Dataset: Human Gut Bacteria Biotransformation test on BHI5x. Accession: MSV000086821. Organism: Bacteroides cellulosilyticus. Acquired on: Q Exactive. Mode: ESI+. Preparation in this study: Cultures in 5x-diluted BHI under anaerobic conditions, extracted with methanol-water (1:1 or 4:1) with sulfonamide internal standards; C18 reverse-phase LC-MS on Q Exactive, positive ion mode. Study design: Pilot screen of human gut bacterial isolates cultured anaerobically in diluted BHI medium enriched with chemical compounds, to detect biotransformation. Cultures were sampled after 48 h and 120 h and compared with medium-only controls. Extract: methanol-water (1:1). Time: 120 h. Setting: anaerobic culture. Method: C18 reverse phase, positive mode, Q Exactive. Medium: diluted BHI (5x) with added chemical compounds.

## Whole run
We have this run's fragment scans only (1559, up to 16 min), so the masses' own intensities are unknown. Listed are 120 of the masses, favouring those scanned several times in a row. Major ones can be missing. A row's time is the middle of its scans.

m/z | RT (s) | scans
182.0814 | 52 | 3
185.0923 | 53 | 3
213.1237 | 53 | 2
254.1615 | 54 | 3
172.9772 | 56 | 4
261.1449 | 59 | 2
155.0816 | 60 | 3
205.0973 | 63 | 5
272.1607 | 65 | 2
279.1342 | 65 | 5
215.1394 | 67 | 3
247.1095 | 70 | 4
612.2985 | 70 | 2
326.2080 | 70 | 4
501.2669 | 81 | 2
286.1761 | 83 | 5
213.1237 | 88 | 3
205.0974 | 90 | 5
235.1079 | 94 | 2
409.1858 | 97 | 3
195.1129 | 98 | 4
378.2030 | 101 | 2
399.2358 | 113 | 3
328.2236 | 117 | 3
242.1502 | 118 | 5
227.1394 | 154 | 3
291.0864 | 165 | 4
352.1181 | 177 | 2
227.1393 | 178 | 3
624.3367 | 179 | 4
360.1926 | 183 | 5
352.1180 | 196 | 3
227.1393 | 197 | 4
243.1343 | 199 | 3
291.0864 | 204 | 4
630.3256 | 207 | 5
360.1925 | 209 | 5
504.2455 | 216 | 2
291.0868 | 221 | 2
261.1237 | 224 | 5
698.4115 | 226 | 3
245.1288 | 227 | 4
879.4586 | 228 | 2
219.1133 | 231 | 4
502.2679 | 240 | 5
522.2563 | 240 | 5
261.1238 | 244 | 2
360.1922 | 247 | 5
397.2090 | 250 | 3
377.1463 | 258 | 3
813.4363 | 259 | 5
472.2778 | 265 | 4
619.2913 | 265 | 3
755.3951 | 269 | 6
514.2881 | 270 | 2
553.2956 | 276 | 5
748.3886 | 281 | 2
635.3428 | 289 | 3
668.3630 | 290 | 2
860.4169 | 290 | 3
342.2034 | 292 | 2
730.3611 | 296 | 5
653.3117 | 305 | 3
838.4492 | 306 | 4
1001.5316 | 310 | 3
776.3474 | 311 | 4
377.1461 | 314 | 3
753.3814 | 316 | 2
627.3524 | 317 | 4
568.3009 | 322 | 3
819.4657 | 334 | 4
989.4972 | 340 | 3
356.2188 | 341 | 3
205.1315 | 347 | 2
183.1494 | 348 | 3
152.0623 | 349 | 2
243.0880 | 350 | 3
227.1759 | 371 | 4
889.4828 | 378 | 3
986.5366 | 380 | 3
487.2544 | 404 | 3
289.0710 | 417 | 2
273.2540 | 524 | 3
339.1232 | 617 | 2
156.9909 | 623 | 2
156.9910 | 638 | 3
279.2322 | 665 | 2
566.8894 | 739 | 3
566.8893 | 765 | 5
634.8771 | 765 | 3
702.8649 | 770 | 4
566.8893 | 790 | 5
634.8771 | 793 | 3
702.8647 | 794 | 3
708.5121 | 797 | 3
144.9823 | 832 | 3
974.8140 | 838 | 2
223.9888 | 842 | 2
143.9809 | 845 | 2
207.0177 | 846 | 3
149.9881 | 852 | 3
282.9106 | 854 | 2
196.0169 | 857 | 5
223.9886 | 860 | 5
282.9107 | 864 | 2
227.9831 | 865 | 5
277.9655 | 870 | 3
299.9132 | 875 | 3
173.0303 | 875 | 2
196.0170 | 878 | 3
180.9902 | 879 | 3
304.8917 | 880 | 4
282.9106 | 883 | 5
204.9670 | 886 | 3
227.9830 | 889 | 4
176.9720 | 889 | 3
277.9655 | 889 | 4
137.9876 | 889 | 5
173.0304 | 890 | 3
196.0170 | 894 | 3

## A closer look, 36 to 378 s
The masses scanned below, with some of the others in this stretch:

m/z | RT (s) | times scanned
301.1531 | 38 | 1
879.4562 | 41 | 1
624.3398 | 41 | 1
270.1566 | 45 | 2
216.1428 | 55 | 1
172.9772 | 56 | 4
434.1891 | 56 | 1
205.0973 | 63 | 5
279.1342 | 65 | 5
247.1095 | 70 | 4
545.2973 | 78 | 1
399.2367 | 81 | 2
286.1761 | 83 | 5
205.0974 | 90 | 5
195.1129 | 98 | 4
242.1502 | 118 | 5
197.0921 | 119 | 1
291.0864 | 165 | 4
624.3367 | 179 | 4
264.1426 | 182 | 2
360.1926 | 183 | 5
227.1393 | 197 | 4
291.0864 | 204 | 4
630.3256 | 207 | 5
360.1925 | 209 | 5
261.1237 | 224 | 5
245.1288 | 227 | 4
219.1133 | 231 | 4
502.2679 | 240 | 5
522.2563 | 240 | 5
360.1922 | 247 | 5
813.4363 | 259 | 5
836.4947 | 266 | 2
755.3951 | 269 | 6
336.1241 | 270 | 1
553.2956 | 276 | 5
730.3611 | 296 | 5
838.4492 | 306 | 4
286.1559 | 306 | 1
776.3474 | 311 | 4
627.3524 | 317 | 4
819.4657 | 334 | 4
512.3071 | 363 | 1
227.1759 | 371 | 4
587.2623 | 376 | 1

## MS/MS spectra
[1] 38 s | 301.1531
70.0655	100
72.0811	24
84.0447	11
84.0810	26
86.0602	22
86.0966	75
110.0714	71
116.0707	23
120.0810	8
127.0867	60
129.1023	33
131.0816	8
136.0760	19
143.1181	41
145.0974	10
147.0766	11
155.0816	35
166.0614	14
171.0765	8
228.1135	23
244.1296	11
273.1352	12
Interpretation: Low-mass fragments fit 171.0765 C7H11N2O3+, 155.0816 C7H11N2O2+, 147.0766 C5H11N2O3+, 145.0974 C6H13N2O2+, 143.1181 C7H15N2O+, 136.0760 C8H10NO+, 131.0816 C5H11N2O2+, 129.1023 C6H13N2O+, 127.0867 C6H11N2O+, 120.0810 C8H10N+, 116.0707 C5H10NO2+, 110.0714 C5H8N3+, 86.0966 C5H12N+, 86.0602 C4H8NO+, 84.0810 C5H10N+, 84.0447 C4H6NO+, 72.0811 C4H10N+, 70.0655 C4H8N+. Formula: undetermined. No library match.

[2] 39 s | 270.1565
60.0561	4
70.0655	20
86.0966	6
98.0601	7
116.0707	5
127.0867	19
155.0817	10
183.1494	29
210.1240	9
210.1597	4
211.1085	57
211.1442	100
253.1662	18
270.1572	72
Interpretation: C11H20N5O3+; most likely C11H19N5O3 as [M+H]+. No structure assigned. Confidence 0.95. Class: Carboxylic acids and derivatives.
Structure candidates for C11H19N5O3 [M+H]+, most likely first: N=C(N)NCCCC1NC(=O)C2CC(O)CN2C1=O (in silico) (17%); other (83%)
Peak formulas, by exact mass: 70.0655: C4H8N+; 86.0966: C5H12N+ loss of C6H8N4O3; 98.0601: C5H8NO+ loss of C6H12N4O2; 116.0707: C5H10NO2+ loss of C6H10N4O; 127.0867: C6H11N2O+ loss of C5H9N3O2; 155.0817: C7H11N2O2+ loss of C4H9N3O; 183.1494: C10H19N2O+ loss of CHN3O2; 210.1240: C10H16N3O2+ loss of CH4N2O; 211.1085: C10H15N2O3+ loss of CH5N3; 270.1572: C11H20N5O3+ (precursor)

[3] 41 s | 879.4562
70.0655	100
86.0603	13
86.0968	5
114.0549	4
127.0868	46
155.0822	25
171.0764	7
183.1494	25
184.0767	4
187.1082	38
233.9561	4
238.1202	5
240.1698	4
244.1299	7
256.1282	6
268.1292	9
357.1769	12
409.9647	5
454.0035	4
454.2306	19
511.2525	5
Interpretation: Tentative composition C39H63N10O13+. Confidence 0.66.
Peak formulas, by exact mass: 70.0655: C4H8N+; 86.0603: C4H8NO+; 86.0968: C5H12N+; 114.0549: C5H8NO2+; 127.0868: C6H11N2O+; 155.0822: C7H11N2O2+; 171.0764: C7H11N2O3+; 183.1494: C10H19N2O+; 184.0767: C12H10NO+; 187.1082: C8H15N2O3+; 268.1292: C12H18N3O4+

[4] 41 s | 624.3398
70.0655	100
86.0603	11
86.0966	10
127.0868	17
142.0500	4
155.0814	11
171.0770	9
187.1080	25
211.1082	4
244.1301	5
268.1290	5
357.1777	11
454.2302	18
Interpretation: Low-mass fragments fit 171.0770 C7H11N2O3+, 155.0814 C7H11N2O2+, 127.0868 C6H11N2O+, 86.0966 C5H12N+, 86.0603 C4H8NO+, 70.0655 C4H8N+. Candidate ion formulas, none certain: C33H46N5O7+, score 0.10. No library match.

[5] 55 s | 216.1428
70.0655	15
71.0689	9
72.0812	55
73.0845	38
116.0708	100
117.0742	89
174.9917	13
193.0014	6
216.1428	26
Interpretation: [M+H]+ of C10H18N2O3; probably Valylproline, CC(C)C(N)C(=O)N1CCCC1C(=O)O or a near isomer. The selected precursor is its M+1 isotope peak. Confidence 0.71.

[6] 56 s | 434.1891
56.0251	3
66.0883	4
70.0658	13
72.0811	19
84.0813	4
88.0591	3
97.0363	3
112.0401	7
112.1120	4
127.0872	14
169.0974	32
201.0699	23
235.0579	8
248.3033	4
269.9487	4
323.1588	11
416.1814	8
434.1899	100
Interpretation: Tentative composition C17H32N5O4S2+. Confidence 0.64.
Peak formulas, by exact mass: 70.0658: C4H8N+; 72.0811: C4H10N+; 84.0813: C5H10N+; 112.0401: C5H6NO2+; 112.1120: C7H14N+; 127.0872: C6H11N2O+; 169.0974: C8H13N2O2+; 434.1899: C17H32N5O4S2+ (precursor)

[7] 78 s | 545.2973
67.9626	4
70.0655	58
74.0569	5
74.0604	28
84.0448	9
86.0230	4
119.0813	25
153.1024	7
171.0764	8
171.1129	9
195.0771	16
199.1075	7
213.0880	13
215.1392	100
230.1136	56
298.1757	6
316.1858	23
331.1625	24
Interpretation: Low-mass fragments fit 171.1129 C8H15N2O2+, 171.0764 C7H11N2O3+, 153.1024 C8H13N2O+, 119.0813 C4H11N2O2+, 84.0448 C4H6NO+, 74.0604 C3H8NO+, 70.0655 C4H8N+. Formula: undetermined. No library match.

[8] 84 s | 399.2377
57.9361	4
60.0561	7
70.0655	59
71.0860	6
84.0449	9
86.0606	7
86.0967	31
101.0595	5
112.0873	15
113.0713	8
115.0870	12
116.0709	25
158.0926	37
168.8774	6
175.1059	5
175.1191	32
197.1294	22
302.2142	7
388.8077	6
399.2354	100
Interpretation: Low-mass fragments fit 158.0926 C6H12N3O2+, 116.0709 C5H10NO2+, 115.0870 C5H11N2O+, 113.0713 C5H9N2O+, 112.0873 C5H10N3+, 101.0595 C5H9O2+, 86.0967 C5H12N+, 86.0606 C4H8NO+, 84.0449 C4H6NO+, 71.0860 C5H11+, 70.0655 C4H8N+. Formula: undetermined. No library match.

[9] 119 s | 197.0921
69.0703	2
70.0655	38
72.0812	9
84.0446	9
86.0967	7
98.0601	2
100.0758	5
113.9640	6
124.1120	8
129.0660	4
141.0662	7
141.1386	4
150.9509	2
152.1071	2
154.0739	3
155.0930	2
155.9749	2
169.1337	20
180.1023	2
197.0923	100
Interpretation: Tentative composition C9H13N2O3+. Confidence 0.89.
Peak formulas, by exact mass: 69.0703: C5H9+ loss of C4H4N2O3; 70.0655: C4H8N+ loss of C5H5NO3; 72.0812: C4H10N+ loss of C5H3NO3; 84.0446: C4H6NO+ loss of C5H7NO2; 98.0601: C5H8NO+ loss of C4H5NO2; 100.0758: C5H10NO+ loss of C4H3NO2; 129.0660: C5H9N2O2+ loss of C4H4O; 141.0662: C6H9N2O2+ loss of C3H4O; 197.0923: C9H13N2O3+ (precursor)

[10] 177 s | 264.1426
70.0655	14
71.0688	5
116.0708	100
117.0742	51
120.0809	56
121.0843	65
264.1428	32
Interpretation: Low-mass fragments fit 120.0809 C8H10N+, 116.0708 C5H10NO2+, 70.0655 C4H8N+. Formula: undetermined. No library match.

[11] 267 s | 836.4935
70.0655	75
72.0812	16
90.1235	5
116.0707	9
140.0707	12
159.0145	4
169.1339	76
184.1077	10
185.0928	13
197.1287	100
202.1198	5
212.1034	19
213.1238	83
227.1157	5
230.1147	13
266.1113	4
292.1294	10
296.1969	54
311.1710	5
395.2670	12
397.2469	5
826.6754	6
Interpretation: Low-mass fragments fit 169.1339 C9H17N2O+, 140.0707 C7H10NO2+, 116.0707 C5H10NO2+, 72.0812 C4H10N+, 70.0655 C4H8N+. Formula: undetermined. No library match.

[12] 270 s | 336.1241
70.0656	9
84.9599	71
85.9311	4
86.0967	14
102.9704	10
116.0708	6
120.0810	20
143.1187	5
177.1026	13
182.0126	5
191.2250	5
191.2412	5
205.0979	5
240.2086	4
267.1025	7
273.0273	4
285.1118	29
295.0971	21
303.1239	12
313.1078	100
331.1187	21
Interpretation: Likely calcium adduct ion: CaC14H22N3O4+. Confidence 0.66.

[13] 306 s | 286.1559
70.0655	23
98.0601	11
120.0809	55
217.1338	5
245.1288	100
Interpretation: Tentative composition C16H20N3O2+. Confidence 0.79.
Peak formulas, by exact mass: 70.0655: C4H8N+; 98.0601: C5H8NO+ loss of C11H12N2O; 120.0809: C8H10N+ loss of C8H10N2O2; 217.1338: C13H17N2O+ loss of C3H3NO; 245.1288: C14H17N2O2+ loss of C2H3N

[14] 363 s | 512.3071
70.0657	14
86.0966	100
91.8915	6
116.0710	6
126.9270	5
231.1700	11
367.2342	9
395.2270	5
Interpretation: Candidate ion formulas, none certain: C23H46NO11+, score 0.81. Under C23H46NO11+: assigned ions: 395.2270 C18H35O9+, 367.2342 C17H35O8+. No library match.

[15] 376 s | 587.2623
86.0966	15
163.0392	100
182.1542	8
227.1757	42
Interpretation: Low-mass fragments fit 86.0966 C5H12N+. Formula: undetermined. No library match.

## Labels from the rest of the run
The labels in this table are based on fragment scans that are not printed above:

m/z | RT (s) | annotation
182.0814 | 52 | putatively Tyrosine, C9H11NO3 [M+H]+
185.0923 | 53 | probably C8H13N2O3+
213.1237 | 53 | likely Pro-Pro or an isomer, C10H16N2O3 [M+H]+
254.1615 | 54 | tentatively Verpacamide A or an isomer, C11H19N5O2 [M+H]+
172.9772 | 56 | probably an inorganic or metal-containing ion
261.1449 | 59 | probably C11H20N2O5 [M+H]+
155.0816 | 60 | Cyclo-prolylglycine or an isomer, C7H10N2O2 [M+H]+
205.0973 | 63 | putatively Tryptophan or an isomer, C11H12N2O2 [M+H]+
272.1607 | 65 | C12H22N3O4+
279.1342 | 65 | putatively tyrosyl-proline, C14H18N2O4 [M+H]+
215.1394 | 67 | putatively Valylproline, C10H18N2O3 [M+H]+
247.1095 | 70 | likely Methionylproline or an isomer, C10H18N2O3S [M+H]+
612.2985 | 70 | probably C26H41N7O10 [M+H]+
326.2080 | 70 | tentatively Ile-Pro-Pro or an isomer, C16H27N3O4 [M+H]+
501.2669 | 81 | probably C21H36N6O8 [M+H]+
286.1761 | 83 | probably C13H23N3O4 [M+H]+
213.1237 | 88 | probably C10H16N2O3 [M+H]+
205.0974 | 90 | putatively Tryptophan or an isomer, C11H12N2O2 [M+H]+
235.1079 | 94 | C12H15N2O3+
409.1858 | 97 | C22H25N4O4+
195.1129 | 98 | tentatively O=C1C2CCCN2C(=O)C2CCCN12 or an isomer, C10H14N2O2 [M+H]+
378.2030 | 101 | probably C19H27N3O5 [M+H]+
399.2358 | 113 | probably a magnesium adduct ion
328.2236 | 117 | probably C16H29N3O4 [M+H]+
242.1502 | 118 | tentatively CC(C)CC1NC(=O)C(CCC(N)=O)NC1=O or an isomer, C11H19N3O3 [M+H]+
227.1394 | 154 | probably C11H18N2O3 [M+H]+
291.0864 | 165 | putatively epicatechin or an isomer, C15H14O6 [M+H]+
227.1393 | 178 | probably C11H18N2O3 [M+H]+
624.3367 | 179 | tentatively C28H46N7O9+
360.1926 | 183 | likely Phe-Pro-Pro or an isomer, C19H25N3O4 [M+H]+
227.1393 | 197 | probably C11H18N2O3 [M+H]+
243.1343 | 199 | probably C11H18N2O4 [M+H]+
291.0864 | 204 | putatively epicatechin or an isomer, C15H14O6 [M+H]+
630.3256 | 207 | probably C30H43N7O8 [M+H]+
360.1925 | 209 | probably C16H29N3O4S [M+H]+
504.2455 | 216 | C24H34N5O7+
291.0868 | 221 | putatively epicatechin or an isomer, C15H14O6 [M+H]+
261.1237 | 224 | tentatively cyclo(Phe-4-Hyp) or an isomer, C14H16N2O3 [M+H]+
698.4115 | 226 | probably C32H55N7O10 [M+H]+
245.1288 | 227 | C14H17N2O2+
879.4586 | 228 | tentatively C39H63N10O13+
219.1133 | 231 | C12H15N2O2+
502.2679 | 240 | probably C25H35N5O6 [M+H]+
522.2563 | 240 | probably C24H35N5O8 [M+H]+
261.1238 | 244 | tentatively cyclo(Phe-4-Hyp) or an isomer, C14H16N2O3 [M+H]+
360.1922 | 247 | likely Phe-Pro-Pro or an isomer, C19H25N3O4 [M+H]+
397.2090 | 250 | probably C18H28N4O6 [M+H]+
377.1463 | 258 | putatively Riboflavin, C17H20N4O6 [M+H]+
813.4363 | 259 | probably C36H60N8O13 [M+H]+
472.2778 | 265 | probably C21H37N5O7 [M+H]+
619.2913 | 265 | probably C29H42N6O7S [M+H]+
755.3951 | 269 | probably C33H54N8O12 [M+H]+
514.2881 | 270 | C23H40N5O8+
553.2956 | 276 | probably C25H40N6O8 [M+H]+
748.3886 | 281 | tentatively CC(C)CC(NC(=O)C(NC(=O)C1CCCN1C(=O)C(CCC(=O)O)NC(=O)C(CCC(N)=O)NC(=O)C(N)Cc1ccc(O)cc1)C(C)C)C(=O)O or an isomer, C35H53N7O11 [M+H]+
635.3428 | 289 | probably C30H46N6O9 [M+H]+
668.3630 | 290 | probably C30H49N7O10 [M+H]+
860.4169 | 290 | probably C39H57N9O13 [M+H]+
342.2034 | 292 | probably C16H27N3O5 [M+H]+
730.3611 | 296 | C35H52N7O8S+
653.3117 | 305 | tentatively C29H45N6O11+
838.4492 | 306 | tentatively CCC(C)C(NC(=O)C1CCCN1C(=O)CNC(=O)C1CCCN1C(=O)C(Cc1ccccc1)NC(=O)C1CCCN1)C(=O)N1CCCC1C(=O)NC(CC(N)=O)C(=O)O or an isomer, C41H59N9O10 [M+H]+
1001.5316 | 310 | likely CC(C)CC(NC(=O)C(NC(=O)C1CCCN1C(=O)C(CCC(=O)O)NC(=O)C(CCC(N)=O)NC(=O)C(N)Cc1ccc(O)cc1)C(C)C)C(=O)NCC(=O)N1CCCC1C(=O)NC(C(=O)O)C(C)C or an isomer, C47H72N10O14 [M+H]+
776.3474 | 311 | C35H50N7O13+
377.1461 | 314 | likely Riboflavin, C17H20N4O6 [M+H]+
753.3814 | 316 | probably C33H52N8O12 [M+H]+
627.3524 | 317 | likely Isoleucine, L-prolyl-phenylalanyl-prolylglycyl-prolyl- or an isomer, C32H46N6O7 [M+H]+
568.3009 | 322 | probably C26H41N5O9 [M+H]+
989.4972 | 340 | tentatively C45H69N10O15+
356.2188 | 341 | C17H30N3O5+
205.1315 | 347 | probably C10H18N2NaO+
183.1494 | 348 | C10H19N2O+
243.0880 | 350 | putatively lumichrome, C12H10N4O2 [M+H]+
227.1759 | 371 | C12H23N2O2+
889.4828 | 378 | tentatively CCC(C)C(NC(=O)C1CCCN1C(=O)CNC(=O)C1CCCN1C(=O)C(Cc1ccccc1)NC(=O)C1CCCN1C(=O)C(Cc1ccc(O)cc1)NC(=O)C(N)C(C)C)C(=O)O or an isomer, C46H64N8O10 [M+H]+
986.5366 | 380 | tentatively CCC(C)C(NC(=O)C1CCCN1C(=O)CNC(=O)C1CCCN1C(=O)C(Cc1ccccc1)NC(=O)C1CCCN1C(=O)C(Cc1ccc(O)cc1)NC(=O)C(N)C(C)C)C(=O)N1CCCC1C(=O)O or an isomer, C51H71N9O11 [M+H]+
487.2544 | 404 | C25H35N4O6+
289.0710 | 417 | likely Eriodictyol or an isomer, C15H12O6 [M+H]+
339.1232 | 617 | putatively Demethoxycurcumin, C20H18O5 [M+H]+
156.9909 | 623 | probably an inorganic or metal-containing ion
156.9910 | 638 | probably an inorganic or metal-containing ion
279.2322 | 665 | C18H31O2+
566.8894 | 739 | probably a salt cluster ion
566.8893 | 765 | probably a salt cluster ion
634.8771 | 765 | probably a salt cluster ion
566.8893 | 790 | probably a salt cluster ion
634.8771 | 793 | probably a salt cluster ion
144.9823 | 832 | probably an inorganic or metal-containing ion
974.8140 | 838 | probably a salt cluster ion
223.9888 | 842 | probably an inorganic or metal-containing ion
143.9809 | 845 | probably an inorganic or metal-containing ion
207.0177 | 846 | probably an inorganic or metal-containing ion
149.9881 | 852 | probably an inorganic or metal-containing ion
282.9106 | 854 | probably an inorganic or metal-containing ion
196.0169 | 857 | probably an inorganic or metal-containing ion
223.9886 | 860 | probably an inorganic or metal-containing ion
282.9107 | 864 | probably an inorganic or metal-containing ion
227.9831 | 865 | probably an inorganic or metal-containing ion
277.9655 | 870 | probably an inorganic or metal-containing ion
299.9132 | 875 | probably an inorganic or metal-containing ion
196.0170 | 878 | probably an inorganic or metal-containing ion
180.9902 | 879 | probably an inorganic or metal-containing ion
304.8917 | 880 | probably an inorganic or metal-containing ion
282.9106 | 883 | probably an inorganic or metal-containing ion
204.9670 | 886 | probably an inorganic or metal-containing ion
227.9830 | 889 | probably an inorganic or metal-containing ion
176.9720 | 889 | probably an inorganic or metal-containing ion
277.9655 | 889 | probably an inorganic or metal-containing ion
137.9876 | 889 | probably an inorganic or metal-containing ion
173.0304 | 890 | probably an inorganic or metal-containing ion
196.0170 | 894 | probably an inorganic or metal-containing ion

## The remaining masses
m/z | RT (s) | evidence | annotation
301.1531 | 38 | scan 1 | unlabelled
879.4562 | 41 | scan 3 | tentatively C39H63N10O13+
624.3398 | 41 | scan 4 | unlabelled
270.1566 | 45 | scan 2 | probably C11H19N5O3 [M+H]+
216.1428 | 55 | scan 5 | perhaps an isotope peak of C10H19N2O3+
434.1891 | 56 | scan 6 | tentatively C17H32N5O4S2+
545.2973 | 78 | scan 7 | unlabelled
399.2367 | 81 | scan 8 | unlabelled
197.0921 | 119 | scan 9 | tentatively C9H13N2O3+
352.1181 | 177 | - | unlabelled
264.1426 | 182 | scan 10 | unlabelled
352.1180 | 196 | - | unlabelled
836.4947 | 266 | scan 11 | unlabelled
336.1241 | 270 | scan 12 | probably a calcium adduct ion
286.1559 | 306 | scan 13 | tentatively C16H20N3O2+
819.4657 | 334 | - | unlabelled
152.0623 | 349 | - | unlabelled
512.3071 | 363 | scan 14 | unlabelled
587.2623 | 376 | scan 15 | unlabelled
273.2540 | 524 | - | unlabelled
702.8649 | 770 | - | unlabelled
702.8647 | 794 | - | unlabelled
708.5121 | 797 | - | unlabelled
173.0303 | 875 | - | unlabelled